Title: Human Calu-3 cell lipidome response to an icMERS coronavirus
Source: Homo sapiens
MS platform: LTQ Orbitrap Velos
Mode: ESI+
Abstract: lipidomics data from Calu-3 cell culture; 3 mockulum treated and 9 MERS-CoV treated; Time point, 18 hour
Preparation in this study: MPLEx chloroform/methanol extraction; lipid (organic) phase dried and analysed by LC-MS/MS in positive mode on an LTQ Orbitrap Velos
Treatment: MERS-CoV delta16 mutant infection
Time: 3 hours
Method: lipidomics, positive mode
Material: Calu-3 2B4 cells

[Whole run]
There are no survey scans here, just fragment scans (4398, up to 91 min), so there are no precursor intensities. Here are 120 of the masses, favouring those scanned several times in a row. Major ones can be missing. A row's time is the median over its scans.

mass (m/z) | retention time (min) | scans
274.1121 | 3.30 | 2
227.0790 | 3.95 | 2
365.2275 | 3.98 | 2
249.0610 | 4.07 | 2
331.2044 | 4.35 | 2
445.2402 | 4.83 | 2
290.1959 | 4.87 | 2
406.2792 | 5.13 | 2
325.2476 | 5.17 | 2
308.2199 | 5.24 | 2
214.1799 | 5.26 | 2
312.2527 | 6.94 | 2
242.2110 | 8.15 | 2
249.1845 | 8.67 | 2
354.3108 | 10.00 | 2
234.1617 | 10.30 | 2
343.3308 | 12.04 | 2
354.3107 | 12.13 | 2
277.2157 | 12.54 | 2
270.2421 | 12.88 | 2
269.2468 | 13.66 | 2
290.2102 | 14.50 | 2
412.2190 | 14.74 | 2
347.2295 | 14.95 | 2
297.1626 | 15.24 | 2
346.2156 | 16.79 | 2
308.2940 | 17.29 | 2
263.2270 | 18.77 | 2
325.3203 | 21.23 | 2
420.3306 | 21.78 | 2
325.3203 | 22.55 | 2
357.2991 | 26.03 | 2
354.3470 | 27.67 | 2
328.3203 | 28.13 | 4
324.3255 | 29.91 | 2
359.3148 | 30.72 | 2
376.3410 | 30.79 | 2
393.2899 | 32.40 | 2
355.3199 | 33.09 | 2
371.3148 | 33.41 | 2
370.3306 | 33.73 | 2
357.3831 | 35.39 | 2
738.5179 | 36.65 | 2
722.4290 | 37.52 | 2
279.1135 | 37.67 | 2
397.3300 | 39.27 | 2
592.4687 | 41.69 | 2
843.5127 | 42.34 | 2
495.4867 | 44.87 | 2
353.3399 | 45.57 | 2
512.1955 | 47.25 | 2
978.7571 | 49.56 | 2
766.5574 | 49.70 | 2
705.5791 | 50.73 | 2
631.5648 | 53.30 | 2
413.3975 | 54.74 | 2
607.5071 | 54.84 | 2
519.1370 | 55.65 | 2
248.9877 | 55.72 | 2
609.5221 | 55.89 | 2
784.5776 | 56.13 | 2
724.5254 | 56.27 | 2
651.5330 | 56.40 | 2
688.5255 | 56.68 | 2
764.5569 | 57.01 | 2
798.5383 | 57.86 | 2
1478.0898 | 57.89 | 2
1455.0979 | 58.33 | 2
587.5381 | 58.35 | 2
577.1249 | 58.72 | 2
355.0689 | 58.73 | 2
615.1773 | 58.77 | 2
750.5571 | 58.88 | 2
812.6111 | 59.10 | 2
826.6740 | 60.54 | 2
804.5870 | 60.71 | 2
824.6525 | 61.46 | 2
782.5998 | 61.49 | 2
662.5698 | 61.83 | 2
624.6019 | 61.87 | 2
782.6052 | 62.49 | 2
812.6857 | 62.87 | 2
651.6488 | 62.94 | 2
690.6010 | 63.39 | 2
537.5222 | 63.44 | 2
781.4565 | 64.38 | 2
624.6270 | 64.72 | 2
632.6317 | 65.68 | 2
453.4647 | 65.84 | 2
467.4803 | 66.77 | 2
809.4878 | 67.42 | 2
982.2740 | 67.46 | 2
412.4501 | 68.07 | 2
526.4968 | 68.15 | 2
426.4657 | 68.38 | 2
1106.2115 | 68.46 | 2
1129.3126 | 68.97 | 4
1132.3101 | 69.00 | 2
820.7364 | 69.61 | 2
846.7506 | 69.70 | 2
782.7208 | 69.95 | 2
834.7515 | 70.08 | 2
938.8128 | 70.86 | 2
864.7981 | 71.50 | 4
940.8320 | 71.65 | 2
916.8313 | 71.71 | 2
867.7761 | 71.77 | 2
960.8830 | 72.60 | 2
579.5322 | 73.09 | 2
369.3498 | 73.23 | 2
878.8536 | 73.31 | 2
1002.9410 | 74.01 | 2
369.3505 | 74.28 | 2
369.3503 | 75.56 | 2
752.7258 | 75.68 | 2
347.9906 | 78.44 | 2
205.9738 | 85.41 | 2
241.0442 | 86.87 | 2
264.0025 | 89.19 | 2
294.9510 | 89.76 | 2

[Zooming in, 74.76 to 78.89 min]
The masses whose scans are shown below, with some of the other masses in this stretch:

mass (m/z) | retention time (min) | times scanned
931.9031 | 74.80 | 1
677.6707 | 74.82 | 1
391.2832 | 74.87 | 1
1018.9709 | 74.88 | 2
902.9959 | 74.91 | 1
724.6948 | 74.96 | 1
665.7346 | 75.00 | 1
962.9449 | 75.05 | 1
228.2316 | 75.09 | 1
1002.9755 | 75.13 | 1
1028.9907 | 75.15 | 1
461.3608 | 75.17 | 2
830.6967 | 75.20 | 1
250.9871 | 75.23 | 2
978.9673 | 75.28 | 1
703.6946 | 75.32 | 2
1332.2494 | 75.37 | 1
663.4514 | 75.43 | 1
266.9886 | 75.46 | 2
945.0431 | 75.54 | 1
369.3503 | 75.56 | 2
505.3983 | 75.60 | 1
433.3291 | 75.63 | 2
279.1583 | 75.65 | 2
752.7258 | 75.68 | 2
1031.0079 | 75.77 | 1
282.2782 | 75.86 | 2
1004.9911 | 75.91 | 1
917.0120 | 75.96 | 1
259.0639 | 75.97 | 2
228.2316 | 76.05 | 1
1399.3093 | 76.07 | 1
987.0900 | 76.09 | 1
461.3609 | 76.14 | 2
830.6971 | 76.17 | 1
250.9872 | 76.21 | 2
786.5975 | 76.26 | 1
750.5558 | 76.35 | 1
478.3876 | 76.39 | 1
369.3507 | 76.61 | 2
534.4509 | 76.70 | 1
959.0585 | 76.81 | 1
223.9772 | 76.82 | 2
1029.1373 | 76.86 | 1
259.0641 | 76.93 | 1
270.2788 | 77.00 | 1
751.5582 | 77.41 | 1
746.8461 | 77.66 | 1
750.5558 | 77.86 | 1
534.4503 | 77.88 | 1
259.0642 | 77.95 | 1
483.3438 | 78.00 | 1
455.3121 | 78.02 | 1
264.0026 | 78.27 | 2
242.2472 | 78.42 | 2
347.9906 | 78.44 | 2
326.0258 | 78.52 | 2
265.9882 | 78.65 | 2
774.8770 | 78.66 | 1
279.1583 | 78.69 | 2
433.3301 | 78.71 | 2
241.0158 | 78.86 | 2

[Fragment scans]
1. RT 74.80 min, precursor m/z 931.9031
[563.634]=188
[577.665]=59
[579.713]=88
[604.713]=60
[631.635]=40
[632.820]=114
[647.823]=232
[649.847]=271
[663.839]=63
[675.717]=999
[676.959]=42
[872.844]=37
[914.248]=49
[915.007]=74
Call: Tentative composition C61H119O5+. This scan alone may not settle the call.

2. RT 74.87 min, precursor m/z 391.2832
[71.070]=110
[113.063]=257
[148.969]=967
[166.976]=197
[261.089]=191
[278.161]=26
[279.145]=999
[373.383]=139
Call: Tentative composition C24H39O4+. This scan alone may not settle the call. Much of the strong signal is not assigned to this ion.

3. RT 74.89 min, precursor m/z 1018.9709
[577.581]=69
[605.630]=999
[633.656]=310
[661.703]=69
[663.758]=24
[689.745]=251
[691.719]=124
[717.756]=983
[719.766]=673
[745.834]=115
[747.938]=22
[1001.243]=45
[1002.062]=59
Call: The ion is C65H128NO6+. This scan alone may not settle the call.

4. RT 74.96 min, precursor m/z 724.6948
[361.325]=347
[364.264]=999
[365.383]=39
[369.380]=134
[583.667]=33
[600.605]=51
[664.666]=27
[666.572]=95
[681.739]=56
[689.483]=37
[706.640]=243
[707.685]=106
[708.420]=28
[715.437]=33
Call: Ion C49H90NO2+, likely [M+NH4]+ of C49H86O2; structure open.

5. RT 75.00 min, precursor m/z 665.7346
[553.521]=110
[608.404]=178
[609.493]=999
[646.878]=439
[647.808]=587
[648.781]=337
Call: Likely inorganic or metal-containing ion.

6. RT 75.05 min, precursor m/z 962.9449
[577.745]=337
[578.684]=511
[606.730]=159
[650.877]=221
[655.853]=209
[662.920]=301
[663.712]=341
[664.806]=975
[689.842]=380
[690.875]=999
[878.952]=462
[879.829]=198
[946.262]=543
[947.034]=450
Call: Tentative composition C62H124NO5+. This scan alone may not settle the call.

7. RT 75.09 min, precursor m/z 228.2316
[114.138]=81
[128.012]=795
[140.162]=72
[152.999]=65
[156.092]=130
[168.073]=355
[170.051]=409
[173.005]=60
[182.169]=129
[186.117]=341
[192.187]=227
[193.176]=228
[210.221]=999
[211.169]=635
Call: Tentative composition C14H30NO+.

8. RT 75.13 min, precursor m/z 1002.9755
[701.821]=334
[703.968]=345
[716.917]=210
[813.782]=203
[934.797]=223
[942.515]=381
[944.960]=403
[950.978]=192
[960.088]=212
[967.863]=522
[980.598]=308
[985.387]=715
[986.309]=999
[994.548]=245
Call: Tentative composition C65H128NO5+. This scan alone may not settle the call. Much of the strong signal is not assigned to this ion.

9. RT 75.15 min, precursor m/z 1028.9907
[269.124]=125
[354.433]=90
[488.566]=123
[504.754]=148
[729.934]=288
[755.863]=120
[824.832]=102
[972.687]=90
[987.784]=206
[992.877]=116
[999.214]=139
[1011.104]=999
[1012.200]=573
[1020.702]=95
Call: Tentative composition C67H130NO5+. This scan alone may not settle the call.

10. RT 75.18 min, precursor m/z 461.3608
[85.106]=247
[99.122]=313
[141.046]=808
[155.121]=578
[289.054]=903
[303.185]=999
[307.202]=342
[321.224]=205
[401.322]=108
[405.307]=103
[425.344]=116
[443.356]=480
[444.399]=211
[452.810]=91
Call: Tentative composition C29H49O4+. This scan alone may not settle the call. Much of the strong signal is not assigned to this ion.

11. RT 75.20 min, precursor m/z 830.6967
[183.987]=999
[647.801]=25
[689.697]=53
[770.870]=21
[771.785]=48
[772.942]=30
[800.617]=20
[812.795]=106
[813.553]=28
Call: Tentative composition C48H97NO7P+. This scan alone may not settle the call.

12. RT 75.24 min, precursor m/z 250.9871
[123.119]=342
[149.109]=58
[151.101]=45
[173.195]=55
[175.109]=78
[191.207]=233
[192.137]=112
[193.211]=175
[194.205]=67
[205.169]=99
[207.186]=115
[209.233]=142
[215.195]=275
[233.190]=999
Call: Likely inorganic or metal-containing ion. This scan alone may not settle the call.

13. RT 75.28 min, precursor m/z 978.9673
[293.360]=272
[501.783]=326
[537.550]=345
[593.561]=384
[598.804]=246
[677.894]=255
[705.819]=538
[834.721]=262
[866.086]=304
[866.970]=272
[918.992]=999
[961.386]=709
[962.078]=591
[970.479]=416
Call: Tentative composition C63H126NO5+. What was isolated is the M+2 isotope of that ion.

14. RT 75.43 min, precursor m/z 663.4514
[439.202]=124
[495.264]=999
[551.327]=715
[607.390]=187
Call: [M+H]+ of C42H63O4P; best candidate, uncertain: Tris(2,4-di-tert-butylphenyl)phosphate, CC(C)(C)c1ccc(OP(=O)(Oc2ccc(C(C)(C)C)cc2C(C)(C)C)Oc2ccc(C(C)(C)C)cc2C(C)(C)C)c(C(C)(C)C)c1. Class: Organic phosphoric acids and derivatives.
Assigned peaks: 607.390 C38H56O4P+ loss of C4H8 | 551.327 C34H48O4P+ loss of C8H16 | 495.264 C30H40O4P+ loss of C12H24 | 439.202 C26H32O4P+
Candidates for C42H63O4P [M+H]+, with the chance of each: Tris(2,4-di-tert-butylphenyl)phosphate, CC(C)(C)c1ccc(OP(=O)(Oc2ccc(C(C)(C)C)cc2C(C)(C)C)Oc2ccc(C(C)(C)C)cc2C(C)(C)C)c(C(C)(C)C)c1: 54% | tris(3,5-ditert-butylphenyl) phosphate, CC(C)(C)c1cc(OP(=O)(Oc2cc(C(C)(C)C)cc(C(C)(C)C)c2)Oc2cc(C(C)(C)C)cc(C(C)(C)C)c2)cc(C(C)(C)C)c1: 4% | something else: 42%

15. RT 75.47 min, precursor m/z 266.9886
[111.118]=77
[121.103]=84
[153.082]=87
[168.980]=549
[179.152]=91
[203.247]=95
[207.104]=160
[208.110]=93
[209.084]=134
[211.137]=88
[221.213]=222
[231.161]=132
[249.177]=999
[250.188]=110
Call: Likely inorganic or metal-containing ion. This scan alone may not settle the call.

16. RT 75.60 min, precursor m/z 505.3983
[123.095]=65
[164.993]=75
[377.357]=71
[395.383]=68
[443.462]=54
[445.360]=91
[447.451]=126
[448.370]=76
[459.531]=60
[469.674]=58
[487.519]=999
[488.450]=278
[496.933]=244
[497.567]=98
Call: Tentative composition C30H53N2O4+. This scan alone may not settle the call.

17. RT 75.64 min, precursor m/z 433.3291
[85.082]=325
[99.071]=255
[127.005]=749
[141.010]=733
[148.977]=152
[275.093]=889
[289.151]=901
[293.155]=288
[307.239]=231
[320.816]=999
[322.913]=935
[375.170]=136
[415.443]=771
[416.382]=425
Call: Tentative composition C27H45O4+. This scan alone may not settle the call. Much of the strong signal is not assigned to this ion.

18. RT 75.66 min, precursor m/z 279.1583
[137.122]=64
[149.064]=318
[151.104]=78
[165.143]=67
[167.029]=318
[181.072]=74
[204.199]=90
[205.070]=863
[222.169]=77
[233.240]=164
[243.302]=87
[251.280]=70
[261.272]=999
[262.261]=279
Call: The ion is C16H23O4+. This scan alone may not settle the call. Much of the strong signal is not assigned to this ion.

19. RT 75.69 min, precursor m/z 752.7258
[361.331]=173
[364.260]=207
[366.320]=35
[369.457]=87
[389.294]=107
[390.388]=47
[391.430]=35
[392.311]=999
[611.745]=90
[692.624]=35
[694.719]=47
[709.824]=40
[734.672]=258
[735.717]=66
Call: Tentative composition C51H94NO2+.

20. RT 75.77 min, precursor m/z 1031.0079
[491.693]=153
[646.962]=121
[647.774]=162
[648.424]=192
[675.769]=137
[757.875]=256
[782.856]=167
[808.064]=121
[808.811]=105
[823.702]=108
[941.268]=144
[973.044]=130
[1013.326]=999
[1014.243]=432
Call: Tentative composition C67H132NO5+. This scan alone may not settle the call. Much of the strong signal is not assigned to this ion.

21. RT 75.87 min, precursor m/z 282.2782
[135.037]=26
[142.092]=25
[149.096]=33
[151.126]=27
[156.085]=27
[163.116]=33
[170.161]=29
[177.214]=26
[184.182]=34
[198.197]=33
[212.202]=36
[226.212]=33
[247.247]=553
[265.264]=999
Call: Tentative composition C18H36NO+. Much of the strong signal is not assigned to this ion.

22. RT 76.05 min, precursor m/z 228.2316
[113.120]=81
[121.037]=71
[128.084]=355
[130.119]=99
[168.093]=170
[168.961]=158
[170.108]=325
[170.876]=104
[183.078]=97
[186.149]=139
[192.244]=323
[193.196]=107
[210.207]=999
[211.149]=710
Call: Tentative composition C14H30NO+. This scan alone may not settle the call.

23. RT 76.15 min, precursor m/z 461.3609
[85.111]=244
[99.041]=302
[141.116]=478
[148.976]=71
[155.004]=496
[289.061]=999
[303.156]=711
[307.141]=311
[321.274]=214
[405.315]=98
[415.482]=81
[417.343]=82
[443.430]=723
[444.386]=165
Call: Tentative composition C29H49O4+. This scan alone may not settle the call. Much of the strong signal is not assigned to this ion.

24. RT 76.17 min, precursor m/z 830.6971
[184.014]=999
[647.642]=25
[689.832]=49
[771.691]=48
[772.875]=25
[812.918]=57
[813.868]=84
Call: Tentative composition C48H97NO7P+. This scan alone may not settle the call.

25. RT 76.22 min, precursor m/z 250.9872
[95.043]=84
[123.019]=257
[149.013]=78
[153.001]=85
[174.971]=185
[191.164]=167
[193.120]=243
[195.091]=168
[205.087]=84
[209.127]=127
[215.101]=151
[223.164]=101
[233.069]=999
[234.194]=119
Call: Likely inorganic or metal-containing ion. This scan alone may not settle the call.

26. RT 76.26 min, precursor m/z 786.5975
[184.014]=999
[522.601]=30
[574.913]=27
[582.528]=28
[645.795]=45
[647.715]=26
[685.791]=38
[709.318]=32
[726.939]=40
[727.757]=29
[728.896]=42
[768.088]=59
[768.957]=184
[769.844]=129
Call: Tentatively the lipid PC 36:2 (C44H85NO8P, [M]+).

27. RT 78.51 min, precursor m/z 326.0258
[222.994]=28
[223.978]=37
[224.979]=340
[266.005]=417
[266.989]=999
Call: Neutral losses: C2H4O2 to 266.005. Tentative formulas, best first: C12H12N3O4S2+, score 0.69; C14H7F3NO5+, score 0.30. The first would be C12H11N3O4S2 as [M+H]+. If C12H12N3O4S2+: fragments: 266.989 C10H7N2O3S2+, 266.005 C10H8N3O2S2+, 224.979 C8H5N2O2S2+.

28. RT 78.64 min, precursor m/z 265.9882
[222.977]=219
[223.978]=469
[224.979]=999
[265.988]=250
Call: Likely inorganic or metal-containing ion.

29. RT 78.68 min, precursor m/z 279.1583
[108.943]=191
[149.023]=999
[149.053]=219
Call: Ion C16H23O4+, likely [M+H]+ of C16H22O4; structure open.
Assigned peaks: 149.023 C8H5O3+ loss of C8H18O
Candidates for C16H22O4 [M+H]+, with the chance of each: Octyl hydrogen phthalate, CCCCCCCCOC(=O)c1ccccc1C(=O)O: 26% | Diisobutyl phthalate, CC(C)COC(=O)c1ccccc1C(=O)OCC(C)C: 7% | Dibutyl phthalate, CCCCOC(=O)c1ccccc1C(=O)OCCCC: 6% | 2-Methyl butyl propyl phthalate, CCCOC(=O)c1ccccc1C(=O)OCC(C)CC: 3% | something else: 58%

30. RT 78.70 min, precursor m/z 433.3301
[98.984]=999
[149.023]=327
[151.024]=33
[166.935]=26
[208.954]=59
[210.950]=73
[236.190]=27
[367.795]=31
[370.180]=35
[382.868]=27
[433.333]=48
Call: Tentative composition C27H45O4+. Much of the strong signal is not assigned to this ion.

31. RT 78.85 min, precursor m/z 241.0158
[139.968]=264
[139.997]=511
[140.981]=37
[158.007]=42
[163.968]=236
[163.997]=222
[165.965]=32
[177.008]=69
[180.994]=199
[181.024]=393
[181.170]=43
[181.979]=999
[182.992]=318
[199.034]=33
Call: Reads as calcium adduct ion (CaC4H13N2O5S+).

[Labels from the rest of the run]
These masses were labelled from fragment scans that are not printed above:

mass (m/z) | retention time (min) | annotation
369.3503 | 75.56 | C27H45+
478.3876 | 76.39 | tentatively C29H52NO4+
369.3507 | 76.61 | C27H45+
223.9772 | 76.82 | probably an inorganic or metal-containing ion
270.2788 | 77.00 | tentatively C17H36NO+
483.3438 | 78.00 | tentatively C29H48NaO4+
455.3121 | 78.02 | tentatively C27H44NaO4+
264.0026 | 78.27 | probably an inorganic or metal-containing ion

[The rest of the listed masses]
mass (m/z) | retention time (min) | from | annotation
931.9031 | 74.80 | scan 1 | tentatively C61H119O5+
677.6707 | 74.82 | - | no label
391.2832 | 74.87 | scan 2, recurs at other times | tentatively C24H39O4+ (the spectrum may be mixed) (perhaps background, or a peak's tail)
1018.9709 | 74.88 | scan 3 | probably C65H128NO6+
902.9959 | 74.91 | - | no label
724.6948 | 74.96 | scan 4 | probably C49H86O2 [M+NH4]+
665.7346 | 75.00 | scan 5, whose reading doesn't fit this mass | no label
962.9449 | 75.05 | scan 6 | tentatively C62H124NO5+
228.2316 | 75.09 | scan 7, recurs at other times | tentatively C14H30NO+ (perhaps background, or a peak's tail)
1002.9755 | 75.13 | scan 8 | tentatively C65H128NO5+ (the spectrum may be mixed)
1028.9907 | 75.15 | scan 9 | tentatively C67H130NO5+
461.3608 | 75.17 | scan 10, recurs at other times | tentatively C29H49O4+ (the spectrum may be mixed) (perhaps background, or a peak's tail)
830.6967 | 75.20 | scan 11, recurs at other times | tentatively C48H97NO7P+ (perhaps background, or a peak's tail)
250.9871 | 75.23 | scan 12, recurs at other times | probably an inorganic or metal-containing ion (perhaps background, or a peak's tail)
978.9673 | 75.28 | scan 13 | perhaps an isotope peak of C63H126NO5+
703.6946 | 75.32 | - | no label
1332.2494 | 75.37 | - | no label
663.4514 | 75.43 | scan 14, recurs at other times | tentatively Tris(2,4-di-tert-butylphenyl)phosphate, C42H63O4P [M+H]+, usually a lab contaminant (perhaps background, or a peak's tail)
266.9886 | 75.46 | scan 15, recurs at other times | probably an inorganic or metal-containing ion (perhaps background, or a peak's tail)
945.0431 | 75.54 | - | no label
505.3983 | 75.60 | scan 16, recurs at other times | tentatively C30H53N2O4+ (perhaps background, or a peak's tail)
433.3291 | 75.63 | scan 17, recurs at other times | tentatively C27H45O4+ (the spectrum may be mixed) (perhaps background, or a peak's tail)
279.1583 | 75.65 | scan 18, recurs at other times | probably C16H23O4+ (the spectrum may be mixed) (perhaps background, or a peak's tail)
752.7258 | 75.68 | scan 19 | tentatively C51H94NO2+
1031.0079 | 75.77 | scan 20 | tentatively C67H132NO5+ (the spectrum may be mixed)
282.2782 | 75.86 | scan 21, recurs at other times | tentatively C18H36NO+ (the spectrum may be mixed) (perhaps background, or a peak's tail)
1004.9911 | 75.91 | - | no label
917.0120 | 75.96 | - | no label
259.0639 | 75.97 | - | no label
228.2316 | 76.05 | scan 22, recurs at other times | tentatively C14H30NO+ (perhaps background, or a peak's tail)
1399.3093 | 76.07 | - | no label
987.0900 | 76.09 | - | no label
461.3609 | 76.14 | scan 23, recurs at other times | tentatively C29H49O4+ (the spectrum may be mixed) (perhaps background, or a peak's tail)
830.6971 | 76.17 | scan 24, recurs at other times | tentatively C48H97NO7P+ (perhaps background, or a peak's tail)
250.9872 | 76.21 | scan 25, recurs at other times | probably an inorganic or metal-containing ion (perhaps background, or a peak's tail)
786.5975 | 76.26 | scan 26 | tentatively PC 36:2, C44H85NO8P [M]+
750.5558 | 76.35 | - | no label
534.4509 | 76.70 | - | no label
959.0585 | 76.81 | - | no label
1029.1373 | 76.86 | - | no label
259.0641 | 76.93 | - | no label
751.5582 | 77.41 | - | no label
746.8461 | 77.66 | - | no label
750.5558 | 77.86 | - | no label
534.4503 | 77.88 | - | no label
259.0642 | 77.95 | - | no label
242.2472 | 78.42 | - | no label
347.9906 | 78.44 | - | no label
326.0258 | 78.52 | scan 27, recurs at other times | no label (perhaps background, or a peak's tail)
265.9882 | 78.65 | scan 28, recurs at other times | probably an inorganic or metal-containing ion (perhaps background, or a peak's tail)
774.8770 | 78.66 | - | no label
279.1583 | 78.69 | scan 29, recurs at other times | probably C16H22O4 [M+H]+ (perhaps background, or a peak's tail)
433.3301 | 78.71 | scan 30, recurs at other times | tentatively C27H45O4+ (the spectrum may be mixed) (perhaps background, or a peak's tail)
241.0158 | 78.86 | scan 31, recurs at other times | probably a calcium adduct ion (perhaps background, or a peak's tail)